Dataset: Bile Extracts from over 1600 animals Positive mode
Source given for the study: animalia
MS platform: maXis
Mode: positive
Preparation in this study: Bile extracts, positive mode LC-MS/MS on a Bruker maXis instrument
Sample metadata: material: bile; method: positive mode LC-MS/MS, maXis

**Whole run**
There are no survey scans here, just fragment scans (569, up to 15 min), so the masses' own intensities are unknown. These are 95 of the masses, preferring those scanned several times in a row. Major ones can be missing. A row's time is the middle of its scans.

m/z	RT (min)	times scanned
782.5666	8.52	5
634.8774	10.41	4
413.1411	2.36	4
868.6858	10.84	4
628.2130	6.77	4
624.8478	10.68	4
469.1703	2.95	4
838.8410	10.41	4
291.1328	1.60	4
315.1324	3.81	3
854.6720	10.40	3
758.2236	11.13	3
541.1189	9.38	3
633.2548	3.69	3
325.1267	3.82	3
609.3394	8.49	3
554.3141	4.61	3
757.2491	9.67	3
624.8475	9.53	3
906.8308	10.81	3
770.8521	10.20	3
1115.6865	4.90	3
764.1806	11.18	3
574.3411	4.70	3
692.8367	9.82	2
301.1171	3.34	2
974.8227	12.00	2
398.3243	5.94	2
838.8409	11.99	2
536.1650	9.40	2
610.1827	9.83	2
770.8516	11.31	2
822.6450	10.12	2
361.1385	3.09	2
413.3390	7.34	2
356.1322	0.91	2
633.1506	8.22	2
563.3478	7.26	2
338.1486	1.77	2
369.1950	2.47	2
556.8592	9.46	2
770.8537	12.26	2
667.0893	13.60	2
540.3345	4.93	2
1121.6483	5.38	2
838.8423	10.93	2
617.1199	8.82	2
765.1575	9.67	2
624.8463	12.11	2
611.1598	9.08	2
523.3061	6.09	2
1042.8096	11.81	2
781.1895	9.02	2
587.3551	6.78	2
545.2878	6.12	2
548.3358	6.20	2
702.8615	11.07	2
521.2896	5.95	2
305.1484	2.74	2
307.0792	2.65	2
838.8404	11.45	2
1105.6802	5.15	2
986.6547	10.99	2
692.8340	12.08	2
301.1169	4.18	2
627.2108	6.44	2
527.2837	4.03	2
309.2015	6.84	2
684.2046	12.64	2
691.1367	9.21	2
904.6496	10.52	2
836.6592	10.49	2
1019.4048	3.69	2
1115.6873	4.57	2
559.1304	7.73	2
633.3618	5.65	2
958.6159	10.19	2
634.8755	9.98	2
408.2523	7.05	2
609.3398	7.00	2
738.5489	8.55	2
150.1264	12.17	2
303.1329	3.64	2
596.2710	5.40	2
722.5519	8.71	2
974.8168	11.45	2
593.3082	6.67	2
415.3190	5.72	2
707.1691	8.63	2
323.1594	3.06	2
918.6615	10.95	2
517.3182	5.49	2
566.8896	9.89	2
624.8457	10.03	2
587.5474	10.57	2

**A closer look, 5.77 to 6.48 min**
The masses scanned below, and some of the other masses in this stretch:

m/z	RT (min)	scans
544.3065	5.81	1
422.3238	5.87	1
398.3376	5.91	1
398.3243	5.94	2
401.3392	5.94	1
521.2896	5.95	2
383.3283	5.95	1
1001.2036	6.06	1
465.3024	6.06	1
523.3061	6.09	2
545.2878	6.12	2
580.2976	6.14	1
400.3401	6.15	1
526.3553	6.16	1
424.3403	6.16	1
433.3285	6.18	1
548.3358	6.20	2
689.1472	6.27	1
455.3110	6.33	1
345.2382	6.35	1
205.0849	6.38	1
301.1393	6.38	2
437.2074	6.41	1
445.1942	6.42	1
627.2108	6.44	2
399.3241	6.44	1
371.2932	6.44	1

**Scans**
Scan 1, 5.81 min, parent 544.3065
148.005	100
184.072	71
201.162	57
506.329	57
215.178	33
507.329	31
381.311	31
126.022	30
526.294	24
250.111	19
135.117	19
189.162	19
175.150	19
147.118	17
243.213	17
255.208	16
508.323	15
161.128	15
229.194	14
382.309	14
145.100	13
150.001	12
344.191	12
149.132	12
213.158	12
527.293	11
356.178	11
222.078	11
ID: Precursor loses H2O to 526.294. Low-mass fragments fit 149.132 C11H17+, 135.117 C10H15+.

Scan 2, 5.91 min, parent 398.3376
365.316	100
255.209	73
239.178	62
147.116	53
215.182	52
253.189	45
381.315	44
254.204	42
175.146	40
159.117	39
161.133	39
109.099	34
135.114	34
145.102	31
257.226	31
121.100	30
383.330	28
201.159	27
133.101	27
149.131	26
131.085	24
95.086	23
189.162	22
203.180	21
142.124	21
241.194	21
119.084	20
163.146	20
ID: Low-mass fragments fit 159.117 C12H15+, 133.101 C10H13+, 95.086 C7H11+. Formula candidates: C22H44N3O3+, score 0.16; C27H44NO+, score 0.14.

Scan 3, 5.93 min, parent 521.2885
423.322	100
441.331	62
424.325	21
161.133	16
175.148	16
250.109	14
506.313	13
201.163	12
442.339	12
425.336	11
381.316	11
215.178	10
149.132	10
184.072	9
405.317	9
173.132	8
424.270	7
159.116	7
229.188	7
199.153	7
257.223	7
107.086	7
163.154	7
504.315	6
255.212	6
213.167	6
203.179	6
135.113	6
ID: Precursor loses SO3 to 441.331. Low-mass fragments fit 163.154 C6H19N4O+, 149.132 C11H17+, 107.086 C8H11+. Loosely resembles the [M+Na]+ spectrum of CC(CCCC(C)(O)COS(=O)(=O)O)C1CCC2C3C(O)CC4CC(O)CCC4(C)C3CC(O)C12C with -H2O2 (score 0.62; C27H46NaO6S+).

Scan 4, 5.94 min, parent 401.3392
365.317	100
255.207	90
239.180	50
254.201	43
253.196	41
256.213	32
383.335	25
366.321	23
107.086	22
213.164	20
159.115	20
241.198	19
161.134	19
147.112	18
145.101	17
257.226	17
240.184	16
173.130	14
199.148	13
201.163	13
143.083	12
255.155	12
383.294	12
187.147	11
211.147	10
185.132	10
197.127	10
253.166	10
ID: Composition C27H45O2+; not identified further. This scan alone may not settle the call. Much of the strong signal is not assigned to this ion.

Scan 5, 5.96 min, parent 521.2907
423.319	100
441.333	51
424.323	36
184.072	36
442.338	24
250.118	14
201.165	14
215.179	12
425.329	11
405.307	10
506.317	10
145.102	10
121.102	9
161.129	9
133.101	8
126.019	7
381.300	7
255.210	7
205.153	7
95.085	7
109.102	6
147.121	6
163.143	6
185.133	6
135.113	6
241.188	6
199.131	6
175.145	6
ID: Precursor loses SO3 to 441.333. Low-mass fragments fit 163.143 C7H19N2O2+, 145.102 C11H13+, 133.101 C10H13+, 121.102 C9H13+, 109.102 C8H13+, 95.085 C7H11+.

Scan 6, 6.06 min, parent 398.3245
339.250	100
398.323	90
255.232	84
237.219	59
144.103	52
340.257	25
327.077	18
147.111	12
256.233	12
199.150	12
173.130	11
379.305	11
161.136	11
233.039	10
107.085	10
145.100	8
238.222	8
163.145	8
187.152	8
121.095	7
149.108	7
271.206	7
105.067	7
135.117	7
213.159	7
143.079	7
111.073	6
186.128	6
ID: Composition C23H44NO4+; not identified further. Class: Fatty Acyls.
Peak assignments: m/z 107.085 C8H11+ | m/z 135.117 C10H15+ | m/z 145.100 C11H13+ | m/z 186.128 C13H16N+ | m/z 237.219 C16H29O+ | m/z 255.232 C16H31O2+ | m/z 339.250 C20H35O4+ (C3H9N lost) | m/z 398.323 precursor

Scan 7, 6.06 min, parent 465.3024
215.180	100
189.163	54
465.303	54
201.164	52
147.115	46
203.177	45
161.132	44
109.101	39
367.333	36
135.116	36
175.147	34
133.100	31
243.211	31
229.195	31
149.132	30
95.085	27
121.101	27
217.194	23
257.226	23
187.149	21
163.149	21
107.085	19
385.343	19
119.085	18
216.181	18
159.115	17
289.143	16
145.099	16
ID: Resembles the [M+H-2H2O]+ spectrum of 5beta-Cholestane-3alpha,7alpha,26-triol (CC(CO)CCCC(C)C1CCC2C3C(O)CC4CC(O)CCC4(C)C3CCC12C, m/z 385.3465); the precursor differs by +O3S. Ion formula C27H45O4S+. Most simply sulfate added, position undetermined.
Peak assignments: m/z 95.085 C7H11+ | m/z 107.085 C8H11+ | m/z 109.101 C8H13+ | m/z 119.085 C9H11+ | m/z 121.101 C9H13+ | m/z 133.100 C10H13+ | m/z 135.116 C10H15+ | m/z 145.099 C11H13+ | m/z 147.115 C11H15+ | m/z 149.132 C11H17+ | m/z 161.132 C12H17+ | m/z 163.149 C12H19+ | m/z 175.147 C13H19+ | m/z 189.163 C14H21+ | m/z 201.164 C15H21+ | m/z 203.177 C15H23+ | m/z 217.194 C16H25+ | m/z 229.195 C17H25+ | m/z 257.226 C19H29+ | m/z 385.343 C27H45O+ (SO3 lost) | m/z 465.303 precursor

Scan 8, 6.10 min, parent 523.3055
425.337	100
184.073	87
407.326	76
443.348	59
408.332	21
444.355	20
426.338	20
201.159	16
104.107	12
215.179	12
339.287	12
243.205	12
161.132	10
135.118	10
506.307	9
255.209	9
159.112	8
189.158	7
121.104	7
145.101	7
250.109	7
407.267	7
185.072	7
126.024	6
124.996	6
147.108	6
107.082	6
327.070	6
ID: Precursor loses SO3 to 443.348. Low-mass fragments fit 161.132 C12H17+, 145.101 C11H13+, 135.118 C10H15+, 104.107 C5H14NO+.

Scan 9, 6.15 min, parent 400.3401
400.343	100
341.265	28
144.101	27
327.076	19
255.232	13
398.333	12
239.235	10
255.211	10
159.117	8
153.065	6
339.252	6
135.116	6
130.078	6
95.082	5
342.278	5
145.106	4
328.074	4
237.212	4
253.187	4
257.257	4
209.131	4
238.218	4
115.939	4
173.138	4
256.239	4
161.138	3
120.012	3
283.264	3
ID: Best ion formula, uncertain: C23H46NO4+. Class: Fatty Acyls.
Peak assignments: m/z 135.116 C10H15+ | m/z 144.101 C7H14NO2+ | m/z 159.117 C12H15+ | m/z 238.218 C15H28NO+ | m/z 239.235 C16H31O+ | m/z 255.232 C16H31O2+ | m/z 283.264 C18H35O2+ | m/z 341.265 C20H37O4+ (C3H9N lost) | m/z 400.343 precursor

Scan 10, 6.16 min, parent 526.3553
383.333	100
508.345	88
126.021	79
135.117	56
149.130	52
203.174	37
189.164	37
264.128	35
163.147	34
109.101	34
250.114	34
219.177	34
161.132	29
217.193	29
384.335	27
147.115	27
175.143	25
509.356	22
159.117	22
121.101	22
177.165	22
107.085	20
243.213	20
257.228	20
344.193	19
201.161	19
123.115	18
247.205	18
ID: Level 3: related to the [M+H]+ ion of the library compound, CC(CCC(=O)NCCS(=O)(=O)O)C1CCC2C3CCC4CCCCC4(C)C3CC(O)C12C, with +C3H6 (+42.0470 Da). Likely C29H51NO5S, observed as [M+H]+. The formula is firmer than the structure.
Peak assignments: m/z 107.085 C8H11+ | m/z 109.101 C8H13+ | m/z 121.101 C9H13+ | m/z 126.021 C2H8NO3S+ | m/z 135.117 C10H15+ | m/z 147.115 C11H15+ | m/z 159.117 C12H15+ | m/z 161.132 C12H17+ | m/z 163.147 C12H19+ | m/z 189.164 C14H21+ | m/z 217.193 C16H25+ | m/z 219.177 C12H27OS+ | m/z 243.213 C15H31S+ | m/z 247.205 C17H27O+ | m/z 257.228 C16H33S+ | m/z 264.128 C11H22NO4S+ | m/z 508.345 C29H50NO4S+ (H2O lost)

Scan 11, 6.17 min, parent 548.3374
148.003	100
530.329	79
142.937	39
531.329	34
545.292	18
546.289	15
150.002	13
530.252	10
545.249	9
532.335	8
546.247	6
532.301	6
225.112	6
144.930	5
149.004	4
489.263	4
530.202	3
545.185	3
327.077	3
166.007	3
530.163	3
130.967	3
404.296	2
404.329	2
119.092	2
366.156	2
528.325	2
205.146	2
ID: Elutes with scan 10, and the two masses fit one molecule, C29H51NO5S, as [M+H]+ there and [M+Na]+ here. The ion is then C29H51NNaO5S+.
Candidates for C29H51NO5S [M+Na]+, with the chance of each: CC(CCCC(C)C1CCC2C3CCC4CC(O)CCC4(C)C3CCC12C)C(=O)NCCS(=O)(=O)O (in silico): 0.12 | CCC1CC2C3CCC(C(C)CC(C)C(=O)NCCS(=O)(=O)O)C3(C)CCC2C2(C)CCC(O)CC12: 0.08 | none of these: 0.80
Peak assignments: m/z 150.002 C7H4NOS+ | m/z 225.112 C12H17O4+ | m/z 489.263 C26H42NaO5S+ (C3H9N lost) | m/z 530.329 C29H49NNaO4S+ (H2O lost) | m/z 532.301 C28H47NNaO5S+ (CH4 lost)

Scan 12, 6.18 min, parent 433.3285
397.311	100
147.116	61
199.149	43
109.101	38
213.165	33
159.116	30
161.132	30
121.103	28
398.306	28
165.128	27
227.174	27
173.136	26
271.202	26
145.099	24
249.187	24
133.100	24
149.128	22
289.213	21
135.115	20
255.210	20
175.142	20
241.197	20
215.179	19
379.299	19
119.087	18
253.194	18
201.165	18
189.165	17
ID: Composition C27H45O4+; not identified further. Class: Steroids and steroid derivatives.
Peak assignments: m/z 109.101 C8H13+ | m/z 119.087 C9H11+ | m/z 133.100 C10H13+ | m/z 135.115 C10H15+ | m/z 147.116 C11H15+ | m/z 159.116 C12H15+ | m/z 161.132 C12H17+ | m/z 165.128 C11H17O+ | m/z 189.165 C14H21+ | m/z 199.149 C15H19+ | m/z 213.165 C16H21+ | m/z 215.179 C16H23+ | m/z 241.197 C18H25+ | m/z 255.210 C19H27+ | m/z 271.202 C19H27O+ | m/z 289.213 C19H29O2+ | m/z 379.299 C27H39O+ (3 H2O lost) | m/z 397.311 C27H41O2+ (2 H2O lost)

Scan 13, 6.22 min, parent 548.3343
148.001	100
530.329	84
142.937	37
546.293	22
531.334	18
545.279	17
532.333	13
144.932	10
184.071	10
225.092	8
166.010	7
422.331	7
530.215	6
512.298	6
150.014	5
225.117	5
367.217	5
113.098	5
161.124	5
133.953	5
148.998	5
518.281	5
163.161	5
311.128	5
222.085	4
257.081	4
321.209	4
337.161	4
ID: Elutes with scan 10, and the two masses fit one molecule, C29H51NO5S, as [M+H]+ there and [M+Na]+ here. So this ion is probably C29H51NNaO5S+.
Candidates for C29H51NO5S [M+Na]+, with the chance of each: CC(CCCC(C)C1CCC2C3CCC4CC(O)CCC4(C)C3CCC12C)C(=O)NCCS(=O)(=O)O (in silico): 0.12 | CCC1CC2C3CCC(C(C)CC(C)C(=O)NCCS(=O)(=O)O)C3(C)CCC2C2(C)CCC(O)CC12: 0.08 | none of these: 0.80
Peak assignments: m/z 133.953 C2NO4S+ | m/z 150.014 C5H5NNaO3+ | m/z 166.010 C5H5NNaO4+ | m/z 321.209 C16H33O4S+ | m/z 422.331 C22H48NO4S+ | m/z 530.329 C29H49NNaO4S+ (H2O lost)

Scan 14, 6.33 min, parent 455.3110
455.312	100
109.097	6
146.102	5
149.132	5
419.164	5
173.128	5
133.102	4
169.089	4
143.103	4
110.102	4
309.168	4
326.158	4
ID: Best ion formula, uncertain: C29H43O4+. This scan alone may not settle the call.

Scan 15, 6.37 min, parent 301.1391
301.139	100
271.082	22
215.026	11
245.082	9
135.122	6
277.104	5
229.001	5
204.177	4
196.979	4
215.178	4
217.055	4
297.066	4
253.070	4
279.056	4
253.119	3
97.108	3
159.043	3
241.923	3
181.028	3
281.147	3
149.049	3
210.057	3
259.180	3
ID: Best ion formula, uncertain: C16H22NaO4+. This scan alone may not settle the call.

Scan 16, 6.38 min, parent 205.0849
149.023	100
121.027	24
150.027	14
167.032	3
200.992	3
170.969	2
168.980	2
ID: C12H13O3+; most likely C12H12O3 as [M+H]+. No structure assigned. This scan alone may not settle the call.
Peak assignments: m/z 121.027 C7H5O2+ (C5H8O lost) | m/z 149.023 C8H5O3+ (C4H8 lost)

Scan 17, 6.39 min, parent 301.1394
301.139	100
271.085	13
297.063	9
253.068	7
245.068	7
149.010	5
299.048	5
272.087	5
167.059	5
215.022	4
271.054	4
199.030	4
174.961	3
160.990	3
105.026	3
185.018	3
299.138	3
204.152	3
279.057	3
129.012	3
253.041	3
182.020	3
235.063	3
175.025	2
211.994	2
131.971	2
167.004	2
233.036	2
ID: Best ion formula, uncertain: C16H22NaO4+. This scan alone may not settle the call.

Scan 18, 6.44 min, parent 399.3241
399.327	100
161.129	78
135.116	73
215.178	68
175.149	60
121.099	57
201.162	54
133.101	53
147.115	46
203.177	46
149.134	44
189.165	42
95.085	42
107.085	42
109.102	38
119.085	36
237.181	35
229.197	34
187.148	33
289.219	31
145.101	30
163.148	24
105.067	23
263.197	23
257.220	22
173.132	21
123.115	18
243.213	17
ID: Composition C27H43O2+; not identified further. Class: Steroids and steroid derivatives.
Candidates, with the chance of each: 3beta,7beta-Dihydroxy-5beta-cholestan-26-oic acid, CC(CCCC(C)C1CCC2C3C(O)CC4CC(O)CCC4(C)C3CCC12C)C(=O)O as [M+H-2H2O]+: 0.09 | 3-hydroxy-5-cholestenoic acid, CC(CCCC(C)C1CCC2C3CC=C4CC(O)CCC4(C)C3CCC12C)C(=O)O as [M+H-H2O]+: 0.09 | none of these: 0.82
Peak assignments: m/z 95.085 C7H11+ | m/z 107.085 C8H11+ | m/z 109.102 C8H13+ | m/z 119.085 C9H11+ | m/z 121.099 C9H13+ | m/z 123.115 C9H15+ | m/z 133.101 C10H13+ | m/z 135.116 C10H15+ | m/z 145.101 C11H13+ | m/z 147.115 C11H15+ | m/z 163.148 C12H19+ | m/z 173.132 C13H17+ | m/z 175.149 C13H19+ | m/z 187.148 C14H19+ | m/z 201.162 C15H21+ | m/z 215.178 C16H23+ | m/z 399.327 precursor

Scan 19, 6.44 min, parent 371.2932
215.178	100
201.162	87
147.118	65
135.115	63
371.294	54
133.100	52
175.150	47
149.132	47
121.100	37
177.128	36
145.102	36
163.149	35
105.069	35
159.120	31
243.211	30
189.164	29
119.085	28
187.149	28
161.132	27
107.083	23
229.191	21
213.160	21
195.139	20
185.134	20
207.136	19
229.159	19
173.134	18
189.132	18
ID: Likely Methyl Deoxycholate, COC(=O)CCC(C)C1CCC2C3CCC4CC(O)CCC4(C)C3CC(O)C12C or a close isomer (C25H42O4, [M+H-2H2O]+). Class: Steroids and steroid derivatives.
Candidates, with the chance of each: Methyl Deoxycholate, COC(=O)CCC(C)C1CCC2C3CCC4CC(O)CCC4(C)C3CC(O)C12C as [M+H-2H2O]+: 0.22 | COC(=O)CCC(C)C1CCC2C3CCC4CC(O)CCC4(C)C3C(O)CC12C as [M+H-2H2O]+: 0.06 | COC(=O)CCC(C)C1CCC2C3C(O)CC4CC(O)CCC4(C)C3CCC12C as [M+H-2H2O]+: 0.06 | COC1CCC2(C)C(CCC3C2CC(O)C2(C)C(C(C)CCC(=O)O)CCC32)C1 as [M+H-2H2O]+: 0.04 | COC(=O)CCC(C)C1CCC2C3CCC4C=CCCC4(C)C3CC(O)C12C as [M+H-H2O]+: 0.04 | none of these: 0.58
Peak assignments: m/z 105.069 C8H9+ | m/z 119.085 C9H11+ | m/z 121.100 C9H13+ | m/z 133.100 C10H13+ | m/z 145.102 C11H13+ | m/z 149.132 C11H17+ | m/z 161.132 C12H17+ | m/z 163.149 C12H19+ | m/z 177.128 C12H17O+ | m/z 187.149 C14H19+ | m/z 189.164 C14H21+ | m/z 201.162 C15H21+ | m/z 207.136 C13H19O2+ | m/z 215.178 C16H23+ | m/z 229.159 C16H21O+ | m/z 243.211 C18H27+ | m/z 371.294 precursor

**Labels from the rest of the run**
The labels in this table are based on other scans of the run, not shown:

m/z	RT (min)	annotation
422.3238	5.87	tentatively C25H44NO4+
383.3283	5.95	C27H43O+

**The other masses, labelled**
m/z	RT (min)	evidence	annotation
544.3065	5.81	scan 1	no label
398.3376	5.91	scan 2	no label
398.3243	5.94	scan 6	C23H44NO4+
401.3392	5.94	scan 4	probably C27H45O2+ (the spectrum may be mixed)
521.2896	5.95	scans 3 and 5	no label
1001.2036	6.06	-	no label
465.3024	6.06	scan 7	C27H45O4S+
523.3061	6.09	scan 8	no label
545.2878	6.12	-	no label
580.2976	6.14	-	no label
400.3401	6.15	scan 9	tentatively C23H46NO4+
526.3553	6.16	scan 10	probably C29H51NO5S [M+H]+
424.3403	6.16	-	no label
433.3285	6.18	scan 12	C27H45O4+
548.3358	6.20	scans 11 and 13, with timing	probably [M+Na]+ of the molecule that gives 526.3553 (C29H51NO5S)
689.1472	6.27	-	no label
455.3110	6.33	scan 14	tentatively C29H43O4+
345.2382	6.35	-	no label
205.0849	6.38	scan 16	probably C12H12O3 [M+H]+
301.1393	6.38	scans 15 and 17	tentatively C16H22NaO4+
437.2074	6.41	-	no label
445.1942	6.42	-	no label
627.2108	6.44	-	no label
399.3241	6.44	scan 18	C27H43O2+
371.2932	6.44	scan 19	likely Methyl Deoxycholate or an isomer, C25H42O4 [M+H-2H2O]+

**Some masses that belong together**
- At 6.16 min, 2 masses probably come from one molecule, C29H51NO5S: 526.3553 [M+H]+ and 548.3358 [M+Na]+.